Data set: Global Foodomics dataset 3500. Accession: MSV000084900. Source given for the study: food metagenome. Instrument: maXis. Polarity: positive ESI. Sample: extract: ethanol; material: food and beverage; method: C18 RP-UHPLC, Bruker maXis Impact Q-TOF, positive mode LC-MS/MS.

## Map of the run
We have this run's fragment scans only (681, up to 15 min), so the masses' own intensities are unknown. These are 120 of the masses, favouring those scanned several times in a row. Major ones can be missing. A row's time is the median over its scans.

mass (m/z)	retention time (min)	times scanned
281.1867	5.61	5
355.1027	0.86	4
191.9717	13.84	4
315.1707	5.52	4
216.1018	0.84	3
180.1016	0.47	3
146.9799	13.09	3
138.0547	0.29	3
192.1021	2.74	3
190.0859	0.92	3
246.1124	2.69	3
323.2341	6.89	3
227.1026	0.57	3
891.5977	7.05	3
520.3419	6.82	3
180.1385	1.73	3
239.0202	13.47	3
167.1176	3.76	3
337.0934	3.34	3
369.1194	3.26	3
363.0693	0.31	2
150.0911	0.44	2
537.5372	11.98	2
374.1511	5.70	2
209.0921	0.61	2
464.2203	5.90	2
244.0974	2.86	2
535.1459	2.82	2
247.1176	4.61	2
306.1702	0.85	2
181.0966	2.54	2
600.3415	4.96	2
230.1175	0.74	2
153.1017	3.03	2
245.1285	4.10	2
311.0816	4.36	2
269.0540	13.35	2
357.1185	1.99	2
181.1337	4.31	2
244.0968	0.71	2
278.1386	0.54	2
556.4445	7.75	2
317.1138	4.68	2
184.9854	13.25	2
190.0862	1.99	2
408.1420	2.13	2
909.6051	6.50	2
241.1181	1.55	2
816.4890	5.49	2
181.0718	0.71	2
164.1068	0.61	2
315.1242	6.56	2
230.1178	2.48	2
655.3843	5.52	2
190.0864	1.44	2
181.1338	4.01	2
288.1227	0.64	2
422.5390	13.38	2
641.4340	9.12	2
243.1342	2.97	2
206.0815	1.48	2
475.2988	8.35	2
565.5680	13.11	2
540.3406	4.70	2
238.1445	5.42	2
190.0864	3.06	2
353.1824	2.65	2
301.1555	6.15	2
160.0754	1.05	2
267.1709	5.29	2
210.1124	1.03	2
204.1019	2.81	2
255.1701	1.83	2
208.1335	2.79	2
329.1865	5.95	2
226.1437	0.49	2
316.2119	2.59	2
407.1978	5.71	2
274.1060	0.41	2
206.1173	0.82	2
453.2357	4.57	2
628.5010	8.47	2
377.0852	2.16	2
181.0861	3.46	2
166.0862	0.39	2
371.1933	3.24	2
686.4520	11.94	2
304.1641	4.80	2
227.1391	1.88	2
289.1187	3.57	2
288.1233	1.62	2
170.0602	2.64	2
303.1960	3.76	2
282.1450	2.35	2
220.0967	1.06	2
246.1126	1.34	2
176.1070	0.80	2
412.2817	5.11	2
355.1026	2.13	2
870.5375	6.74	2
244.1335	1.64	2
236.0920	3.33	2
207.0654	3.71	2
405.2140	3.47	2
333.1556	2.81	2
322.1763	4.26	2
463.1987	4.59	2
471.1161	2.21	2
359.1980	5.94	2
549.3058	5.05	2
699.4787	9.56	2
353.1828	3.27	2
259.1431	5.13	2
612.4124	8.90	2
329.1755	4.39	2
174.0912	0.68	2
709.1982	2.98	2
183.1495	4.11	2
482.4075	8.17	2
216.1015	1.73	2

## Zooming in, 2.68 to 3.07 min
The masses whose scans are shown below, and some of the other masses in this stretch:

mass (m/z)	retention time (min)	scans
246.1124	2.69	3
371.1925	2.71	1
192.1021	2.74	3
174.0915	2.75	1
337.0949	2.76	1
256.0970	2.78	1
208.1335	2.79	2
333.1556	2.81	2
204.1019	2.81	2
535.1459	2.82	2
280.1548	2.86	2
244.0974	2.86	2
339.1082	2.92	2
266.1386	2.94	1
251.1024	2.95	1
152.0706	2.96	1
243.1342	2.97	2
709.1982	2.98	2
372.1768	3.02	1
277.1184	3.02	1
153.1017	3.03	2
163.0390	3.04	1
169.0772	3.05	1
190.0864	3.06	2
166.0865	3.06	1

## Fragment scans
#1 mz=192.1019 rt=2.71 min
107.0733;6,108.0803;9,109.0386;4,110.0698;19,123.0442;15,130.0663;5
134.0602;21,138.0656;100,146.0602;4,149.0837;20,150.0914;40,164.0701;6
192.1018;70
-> The ion is C11H14NO2+. This scan alone may not settle the call.

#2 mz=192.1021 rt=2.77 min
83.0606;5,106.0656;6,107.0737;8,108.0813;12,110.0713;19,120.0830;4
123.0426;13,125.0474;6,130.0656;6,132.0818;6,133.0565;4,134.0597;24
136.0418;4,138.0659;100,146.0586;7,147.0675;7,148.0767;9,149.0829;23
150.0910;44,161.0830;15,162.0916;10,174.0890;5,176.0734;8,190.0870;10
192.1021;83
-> The ion is C11H14NO2+. This scan alone may not settle the call.

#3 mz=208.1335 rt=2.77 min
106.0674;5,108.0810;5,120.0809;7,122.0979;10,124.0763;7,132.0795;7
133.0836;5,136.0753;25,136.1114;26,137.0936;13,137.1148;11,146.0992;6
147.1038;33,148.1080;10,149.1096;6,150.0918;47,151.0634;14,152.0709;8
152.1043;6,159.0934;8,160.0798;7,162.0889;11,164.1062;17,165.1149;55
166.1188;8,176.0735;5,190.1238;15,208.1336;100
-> The ion is C12H18NO2+. (p = 1.00).
Fragment ions: m/z 208.1336 C12H18NO2+ (precursor); m/z 165.1149 C10H15NO+•; m/z 164.1062 C10H14NO+; m/z 152.0709 C8H10NO2+; m/z 151.0634 C8H9NO2+•; m/z 150.0918 C9H12NO+; m/z 147.1038 C10H13N+•; m/z 136.1114 C9H14N+; m/z 136.0753 C8H10NO+; m/z 124.0763 C7H10NO+; m/z 120.0809 C8H10N+; m/z 108.0810 C7H10N+

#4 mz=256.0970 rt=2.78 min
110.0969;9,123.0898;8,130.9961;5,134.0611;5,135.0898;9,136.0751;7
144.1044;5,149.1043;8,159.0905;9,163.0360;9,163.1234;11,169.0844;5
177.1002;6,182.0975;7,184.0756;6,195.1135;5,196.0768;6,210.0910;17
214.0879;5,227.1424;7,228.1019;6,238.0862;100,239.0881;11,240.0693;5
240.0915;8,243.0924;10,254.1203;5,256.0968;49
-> The ion is C15H14NO3+. (p = 0.92).
Fragment ions: m/z 256.0968 C15H14NO3+ (precursor); m/z 238.0862 C15H12NO2+; m/z 228.1019 C14H14NO2+; m/z 210.0910 C14H12NO+; m/z 184.0756 C12H10NO+; m/z 136.0751 C8H10NO+
Ranked candidates for C15H13NO3 [M+H]+: 0.19 O=C(O)C=Cc1cc2cccc3c2n(c1=O)CCC3; 0.81 none of these

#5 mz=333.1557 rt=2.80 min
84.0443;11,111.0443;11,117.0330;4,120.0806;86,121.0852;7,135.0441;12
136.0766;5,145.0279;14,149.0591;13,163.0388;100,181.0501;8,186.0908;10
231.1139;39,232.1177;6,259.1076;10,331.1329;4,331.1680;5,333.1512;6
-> Tentative formulas, best first: C16H21N4O4+ 0.28. By mass alone: 120.0806 C8H10N+, 111.0443 C6H7O2+, 84.0443 C4H6NO+. Often a marker: 120.0806 (phenylalanine immonium); isomers are possible.

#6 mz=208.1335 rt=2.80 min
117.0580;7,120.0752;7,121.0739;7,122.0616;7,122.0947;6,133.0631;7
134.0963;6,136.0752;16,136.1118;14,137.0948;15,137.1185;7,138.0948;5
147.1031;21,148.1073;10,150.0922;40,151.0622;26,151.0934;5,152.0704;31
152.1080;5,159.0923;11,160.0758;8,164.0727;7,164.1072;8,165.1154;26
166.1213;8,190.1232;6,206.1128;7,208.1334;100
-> The ion is C12H18NO2+.

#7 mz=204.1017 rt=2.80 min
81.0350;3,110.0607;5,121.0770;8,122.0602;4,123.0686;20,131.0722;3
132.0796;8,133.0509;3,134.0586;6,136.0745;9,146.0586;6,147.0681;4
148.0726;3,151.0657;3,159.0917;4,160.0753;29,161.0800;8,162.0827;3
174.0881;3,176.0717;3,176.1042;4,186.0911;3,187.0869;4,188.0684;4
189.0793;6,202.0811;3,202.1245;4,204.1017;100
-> Likely formula C12H13NO2 ([M+H]+, ion C12H14NO2+).

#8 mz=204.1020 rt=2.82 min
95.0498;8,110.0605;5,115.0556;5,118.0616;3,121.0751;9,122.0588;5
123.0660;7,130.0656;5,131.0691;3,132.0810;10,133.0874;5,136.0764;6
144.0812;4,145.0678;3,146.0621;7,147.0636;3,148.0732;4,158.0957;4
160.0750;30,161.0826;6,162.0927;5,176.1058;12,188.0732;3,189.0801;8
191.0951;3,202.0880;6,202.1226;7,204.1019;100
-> The ion is C12H14NO2+. (p = 0.99).
Fragment ions: m/z 204.1019 C12H14NO2+ (precursor); m/z 176.1058 C11H14NO+; m/z 161.0826 C10H11NO+•; m/z 160.0750 C10H10NO+; m/z 158.0957 C11H12N+; m/z 144.0812 C10H10N+; m/z 136.0764 C8H10NO+; m/z 132.0810 C9H10N+; m/z 130.0656 C9H8N+; m/z 110.0605 C6H8NO+; m/z 95.0498 C6H7O+

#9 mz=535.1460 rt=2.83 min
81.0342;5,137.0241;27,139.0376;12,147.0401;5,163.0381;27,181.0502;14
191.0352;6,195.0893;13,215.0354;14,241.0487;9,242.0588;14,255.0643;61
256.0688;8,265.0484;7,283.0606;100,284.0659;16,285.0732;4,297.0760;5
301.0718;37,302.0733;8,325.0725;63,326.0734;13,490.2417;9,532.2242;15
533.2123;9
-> The ion is C25H27O13+. (p = 0.97).
Fragment ions: m/z 301.0718 C16H13O6+; m/z 297.0760 C17H13O5+; m/z 283.0606 C16H11O5+; m/z 265.0484 C16H9O4+; m/z 255.0643 C15H11O4+; m/z 241.0487 C14H9O4+; m/z 181.0502 C9H9O4+; m/z 163.0381 C9H7O3+; m/z 137.0241 C7H5O3+; m/z 81.0342 C5H5O+

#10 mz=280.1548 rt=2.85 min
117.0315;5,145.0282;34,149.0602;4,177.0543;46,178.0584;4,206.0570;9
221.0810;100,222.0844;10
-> [M]+ of C15H22NO4, probably Feruloylcholine, COc1cc(C=CC(=O)OCC[N+](C)(C)C)ccc1O. (p = 0.76). Likely class: Cinnamic acids and derivatives.
Fragment ions: m/z 221.0810 C12H13O4+ (piece *CCOC(=O)C=Cc1ccc(O)c(OC)c1); m/z 177.0543 C10H9O3+ feruloyl acylium; m/z 149.0602 C9H9O2+ (piece *C=Cc1ccc(O)c(OC)c1); m/z 145.0282 C9H5O2+
Ranked candidates for C15H22NO4 [M]+: 0.76 Feruloylcholine, COc1cc(C=CC(=O)OCC[N+](C)(C)C)ccc1O; 0.05 COc1ccc(C=CC(=O)OCC[N+](C)(C)C)cc1O; 0.19 none of these

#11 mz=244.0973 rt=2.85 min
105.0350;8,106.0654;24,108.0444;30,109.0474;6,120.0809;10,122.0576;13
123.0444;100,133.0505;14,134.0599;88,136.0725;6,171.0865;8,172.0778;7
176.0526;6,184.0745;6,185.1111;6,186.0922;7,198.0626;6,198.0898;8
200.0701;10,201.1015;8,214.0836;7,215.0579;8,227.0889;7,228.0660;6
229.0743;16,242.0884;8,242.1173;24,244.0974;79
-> Likely formula C14H13NO3 ([M+H]+, ion C14H14NO3+). This scan alone may not settle the call. (p = 0.72).
Fragment ions: m/z 244.0974 C14H14NO3+ (precursor); m/z 229.0743 C13H11NO3+•; m/z 228.0660 C13H10NO3+; m/z 200.0701 C12H10NO2+; m/z 186.0922 C12H12NO+; m/z 134.0599 C8H8NO+; m/z 123.0444 C7H7O2+; m/z 120.0809 C8H10N+; m/z 108.0444 C6H6NO+; m/z 106.0654 C7H8N+

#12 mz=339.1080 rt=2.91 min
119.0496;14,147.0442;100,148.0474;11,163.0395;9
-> [M+H]+ of C16H18O8; a weak lead is 4-P-Coumaroylquinic acid, O=C(C=Cc1ccc(O)cc1)OC1C(O)CC(O)(C(=O)O)CC1O or something close to it. (p = 0.57).
Fragment ions: m/z 163.0395 C9H7O3+; m/z 147.0442 C9H7O2+; m/z 119.0496 C8H7O+

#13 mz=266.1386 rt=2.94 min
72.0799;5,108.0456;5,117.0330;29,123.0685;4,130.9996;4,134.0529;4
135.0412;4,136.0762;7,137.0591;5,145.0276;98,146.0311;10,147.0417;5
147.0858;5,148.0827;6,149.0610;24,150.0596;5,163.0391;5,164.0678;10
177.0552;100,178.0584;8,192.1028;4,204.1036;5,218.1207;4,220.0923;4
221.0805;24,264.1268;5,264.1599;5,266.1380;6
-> The ion is C14H20NO4+. (p = 1.00). Likely class: Cinnamic acids and derivatives.
Fragment ions: m/z 266.1380 C14H20NO4+ (precursor); m/z 221.0805 C12H13O4+; m/z 192.1028 C11H14NO2+; m/z 177.0552 C10H9O3+; m/z 163.0391 C9H7O3+; m/z 145.0276 C9H5O2+; m/z 137.0591 C8H9O2+; m/z 136.0762 C8H10NO+; m/z 117.0330 C8H5O+; m/z 72.0799 C4H10N+

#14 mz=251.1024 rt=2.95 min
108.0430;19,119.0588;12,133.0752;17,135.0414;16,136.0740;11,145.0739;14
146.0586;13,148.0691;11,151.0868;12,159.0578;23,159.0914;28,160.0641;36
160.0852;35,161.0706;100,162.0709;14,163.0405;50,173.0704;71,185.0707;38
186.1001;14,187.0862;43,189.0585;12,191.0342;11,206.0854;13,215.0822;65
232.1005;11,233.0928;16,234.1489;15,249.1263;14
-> Likely formula C12H14N2O4 ([M+H]+, ion C12H15N2O4+). (p = 0.91).
Fragment ions: m/z 233.0928 C12H13N2O3+; m/z 215.0822 C12H11N2O2+; m/z 191.0342 C10H7O4+; m/z 187.0862 C11H11N2O+; m/z 185.0707 C11H9N2O+; m/z 173.0704 C10H9N2O+; m/z 161.0706 C9H9N2O+; m/z 159.0914 C10H11N2+; m/z 151.0868 C8H11N2O+; m/z 133.0752 C8H9N2+
Ranked candidates for C12H14N2O4 [M+H]+: 0.18 2-(furan-2-yl)-5-(2S,3S,4-trihydroxybutyl)pyrazine, OCC(O)C(O)Cc1cnc(-c2ccco2)cn1; 0.12 OCC(O)C(O)C(O)c1cnc2ccccc2n1; 0.09 2-(furan-2-yl)-6-(2S,3S,4-trihydroxybutyl)pyrazine, OCC(O)C(O)Cc1cncc(-c2ccco2)n1; 0.61 none of these

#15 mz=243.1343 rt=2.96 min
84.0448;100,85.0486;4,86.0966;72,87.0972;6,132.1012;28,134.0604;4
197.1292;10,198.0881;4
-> The ion is C11H19N2O4+. (p = 1.00). Likely class: Carboxylic acids and derivatives.
Fragment ions: m/z 197.1292 C10H17N2O2+; m/z 134.0604 C8H8NO+; m/z 132.1012 C6H14NO2+; m/z 86.0966 C5H12N+; m/z 84.0448 C4H6NO+
Ranked candidates for C11H18N2O4 [M+H]+: 0.22 Pyroglutamylleucine, CC(C)CC(NC(=O)C1CCC(=O)N1)C(=O)O; 0.07 PyroglutamylIsoleucine, CCC(C)C(NC(=O)C1CCC(=O)N1)C(=O)O; 0.71 none of these

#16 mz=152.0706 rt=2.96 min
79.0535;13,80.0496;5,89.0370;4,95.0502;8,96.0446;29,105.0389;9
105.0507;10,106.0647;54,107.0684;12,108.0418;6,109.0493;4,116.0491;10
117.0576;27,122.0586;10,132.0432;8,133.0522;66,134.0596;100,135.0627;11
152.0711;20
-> Likely formula C8H9NO2 ([M+H]+, ion C8H10NO2+). (p = 0.96).
Fragment ions: m/z 152.0711 C8H10NO2+ (precursor); m/z 134.0596 C8H8NO+; m/z 133.0522 C8H7NO+•; m/z 117.0576 C8H7N+•; m/z 116.0491 C8H6N+; m/z 106.0647 C7H8N+; m/z 96.0446 C5H6NO+; m/z 80.0496 C5H6N+; m/z 79.0535 C6H7+
Ranked candidates for C8H9NO2 [M+H]+: 0.08 2-(3-hydroxyprop-1-enyl)pyridin-3-ol, OCC=Cc1ncccc1O; 0.04 1-(3-hydroxy-2-pyridinyl)propan-1-one, CCC(=O)c1ncccc1O; 0.04 6-(3-hydroxyprop-1-enyl)pyridin-3-ol, OCC=Cc1ccc(O)cn1; 0.84 none of these

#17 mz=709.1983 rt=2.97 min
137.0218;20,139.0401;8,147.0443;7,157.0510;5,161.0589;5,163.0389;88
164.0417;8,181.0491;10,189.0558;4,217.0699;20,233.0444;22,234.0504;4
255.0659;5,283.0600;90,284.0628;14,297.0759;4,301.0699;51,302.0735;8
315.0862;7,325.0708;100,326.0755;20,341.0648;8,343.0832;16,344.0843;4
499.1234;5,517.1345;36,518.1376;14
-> Likely formula C32H36O18 ([M+H]+, ion C32H37O18+). (p = 0.84).
Fragment ions: m/z 517.1345 C25H25O12+; m/z 499.1234 C25H23O11+; m/z 341.0648 C18H13O7+; m/z 325.0708 C18H13O6+; m/z 315.0862 C17H15O6+; m/z 301.0699 C16H13O6+; m/z 297.0759 C17H13O5+; m/z 283.0600 C16H11O5+; m/z 255.0659 C15H11O4+; m/z 233.0444 C12H9O5+; m/z 217.0699 C9H13O6+; m/z 181.0491 C9H9O4+; m/z 163.0389 C9H7O3+; m/z 161.0589 C10H9O2+; m/z 147.0443 C9H7O2+

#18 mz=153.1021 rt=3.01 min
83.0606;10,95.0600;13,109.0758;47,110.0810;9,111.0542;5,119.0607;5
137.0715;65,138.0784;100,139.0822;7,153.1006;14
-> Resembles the [M+H]+ spectrum of 2-Ethyl-3-methylpyrazine, 9CI (CCc1nccnc1C, m/z 123.0917); the precursor differs by +CH2O. Likely C8H12N2O, observed as [M+H]+. Treat the relationship as a lead only.
Fragment ions: m/z 153.1006 C8H13N2O+ (precursor); m/z 138.0784 C7H10N2O+•; m/z 137.0715 C7H9N2O+; m/z 111.0542 C5H7N2O+; m/z 109.0758 C6H9N2+; m/z 95.0600 C5H7N2+

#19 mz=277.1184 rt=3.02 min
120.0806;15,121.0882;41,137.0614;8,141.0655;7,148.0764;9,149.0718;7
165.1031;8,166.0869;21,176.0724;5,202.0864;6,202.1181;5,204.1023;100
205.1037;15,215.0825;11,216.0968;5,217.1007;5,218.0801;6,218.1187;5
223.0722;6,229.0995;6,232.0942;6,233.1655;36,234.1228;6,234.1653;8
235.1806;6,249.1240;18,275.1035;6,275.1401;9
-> Best ion formula, uncertain: C14H17N2O4+. (p = 0.80).
Fragment ions: m/z 249.1240 C13H17N2O3+; m/z 223.0722 C10H11N2O4+; m/z 218.1187 C13H16NO2+; m/z 218.0801 C12H12NO3+; m/z 215.0825 C12H11N2O2+; m/z 204.1023 C12H14NO2+; m/z 202.0864 C12H12NO2+; m/z 166.0869 C9H12NO2+; m/z 165.1031 C9H13N2O+; m/z 148.0764 C9H10NO+; m/z 141.0655 C6H9N2O2+; m/z 121.0882 C8H11N+•; m/z 120.0806 C8H10N+
Ranked candidates for C14H16N2O4 [M+H]+: 0.21 O=C1CCC(N2C(=O)C3C4CCC(C4)C3C2=O)C(=O)N1; 0.79 none of these

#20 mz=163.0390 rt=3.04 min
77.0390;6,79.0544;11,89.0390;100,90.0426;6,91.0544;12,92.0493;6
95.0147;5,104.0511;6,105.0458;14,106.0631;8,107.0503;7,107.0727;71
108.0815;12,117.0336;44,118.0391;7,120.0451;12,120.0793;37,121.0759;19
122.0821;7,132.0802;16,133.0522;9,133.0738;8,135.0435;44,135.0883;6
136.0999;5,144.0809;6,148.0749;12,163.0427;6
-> Mass differences fit CO to 135.0435, CH2O2 to 117.0336, C2H2O3 to 89.0390. By mass alone: 91.0544 C7H7+, 89.0390 C7H5+, 77.0390 C6H5+.

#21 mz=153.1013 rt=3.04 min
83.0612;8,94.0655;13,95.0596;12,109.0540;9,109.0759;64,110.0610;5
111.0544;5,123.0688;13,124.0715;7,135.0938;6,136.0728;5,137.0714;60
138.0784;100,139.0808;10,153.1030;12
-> Likely formula C8H12N2O ([M+H]+, ion C8H13N2O+). (p = 0.95). Likely class: Diazines.
Fragment ions: m/z 153.1030 C8H13N2O+ (precursor); m/z 138.0784 C7H10N2O+•; m/z 137.0714 C7H9N2O+; m/z 111.0544 C5H7N2O+; m/z 109.0759 C6H9N2+; m/z 95.0596 C5H7N2+; m/z 94.0655 C6H8N+; m/z 83.0612 C4H7N2+
Ranked candidates for C8H12N2O [M+H]+: 0.07 6-methyl-3-propan-2-yl-1H-pyrazin-2-one, Cc1cnc(C(C)C)c(=O)[nH]1; 0.04 1-methyl-3-propan-2-ylpyrazin-2-one, CC(C)c1nccn(C)c1=O; 0.89 none of these

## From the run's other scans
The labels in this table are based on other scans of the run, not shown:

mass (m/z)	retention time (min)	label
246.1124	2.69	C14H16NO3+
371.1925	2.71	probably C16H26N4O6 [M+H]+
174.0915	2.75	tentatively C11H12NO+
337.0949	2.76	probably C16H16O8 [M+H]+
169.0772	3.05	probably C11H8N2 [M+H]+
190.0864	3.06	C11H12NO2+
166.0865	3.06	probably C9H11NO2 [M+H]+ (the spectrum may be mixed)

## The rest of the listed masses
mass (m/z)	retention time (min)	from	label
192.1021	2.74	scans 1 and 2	probably C11H14NO2+
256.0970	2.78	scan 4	C15H14NO3+
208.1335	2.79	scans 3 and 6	C12H18NO2+
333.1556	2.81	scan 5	not assigned
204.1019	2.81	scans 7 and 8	probably C12H13NO2 [M+H]+
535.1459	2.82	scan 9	C25H27O13+
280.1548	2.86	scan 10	likely Feruloylcholine, C15H22NO4 [M]+
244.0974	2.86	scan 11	probably C14H13NO3 [M+H]+
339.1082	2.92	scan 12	tentatively 4-P-Coumaroylquinic acid or an isomer, C16H18O8 [M+H]+
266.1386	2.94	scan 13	C14H20NO4+
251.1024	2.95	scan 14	probably C12H14N2O4 [M+H]+
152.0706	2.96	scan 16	probably C8H9NO2 [M+H]+
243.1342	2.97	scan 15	C11H19N2O4+
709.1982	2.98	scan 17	probably C32H36O18 [M+H]+
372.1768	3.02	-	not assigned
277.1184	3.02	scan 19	tentatively C14H17N2O4+
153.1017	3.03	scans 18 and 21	probably C8H12N2O [M+H]+
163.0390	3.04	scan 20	not assigned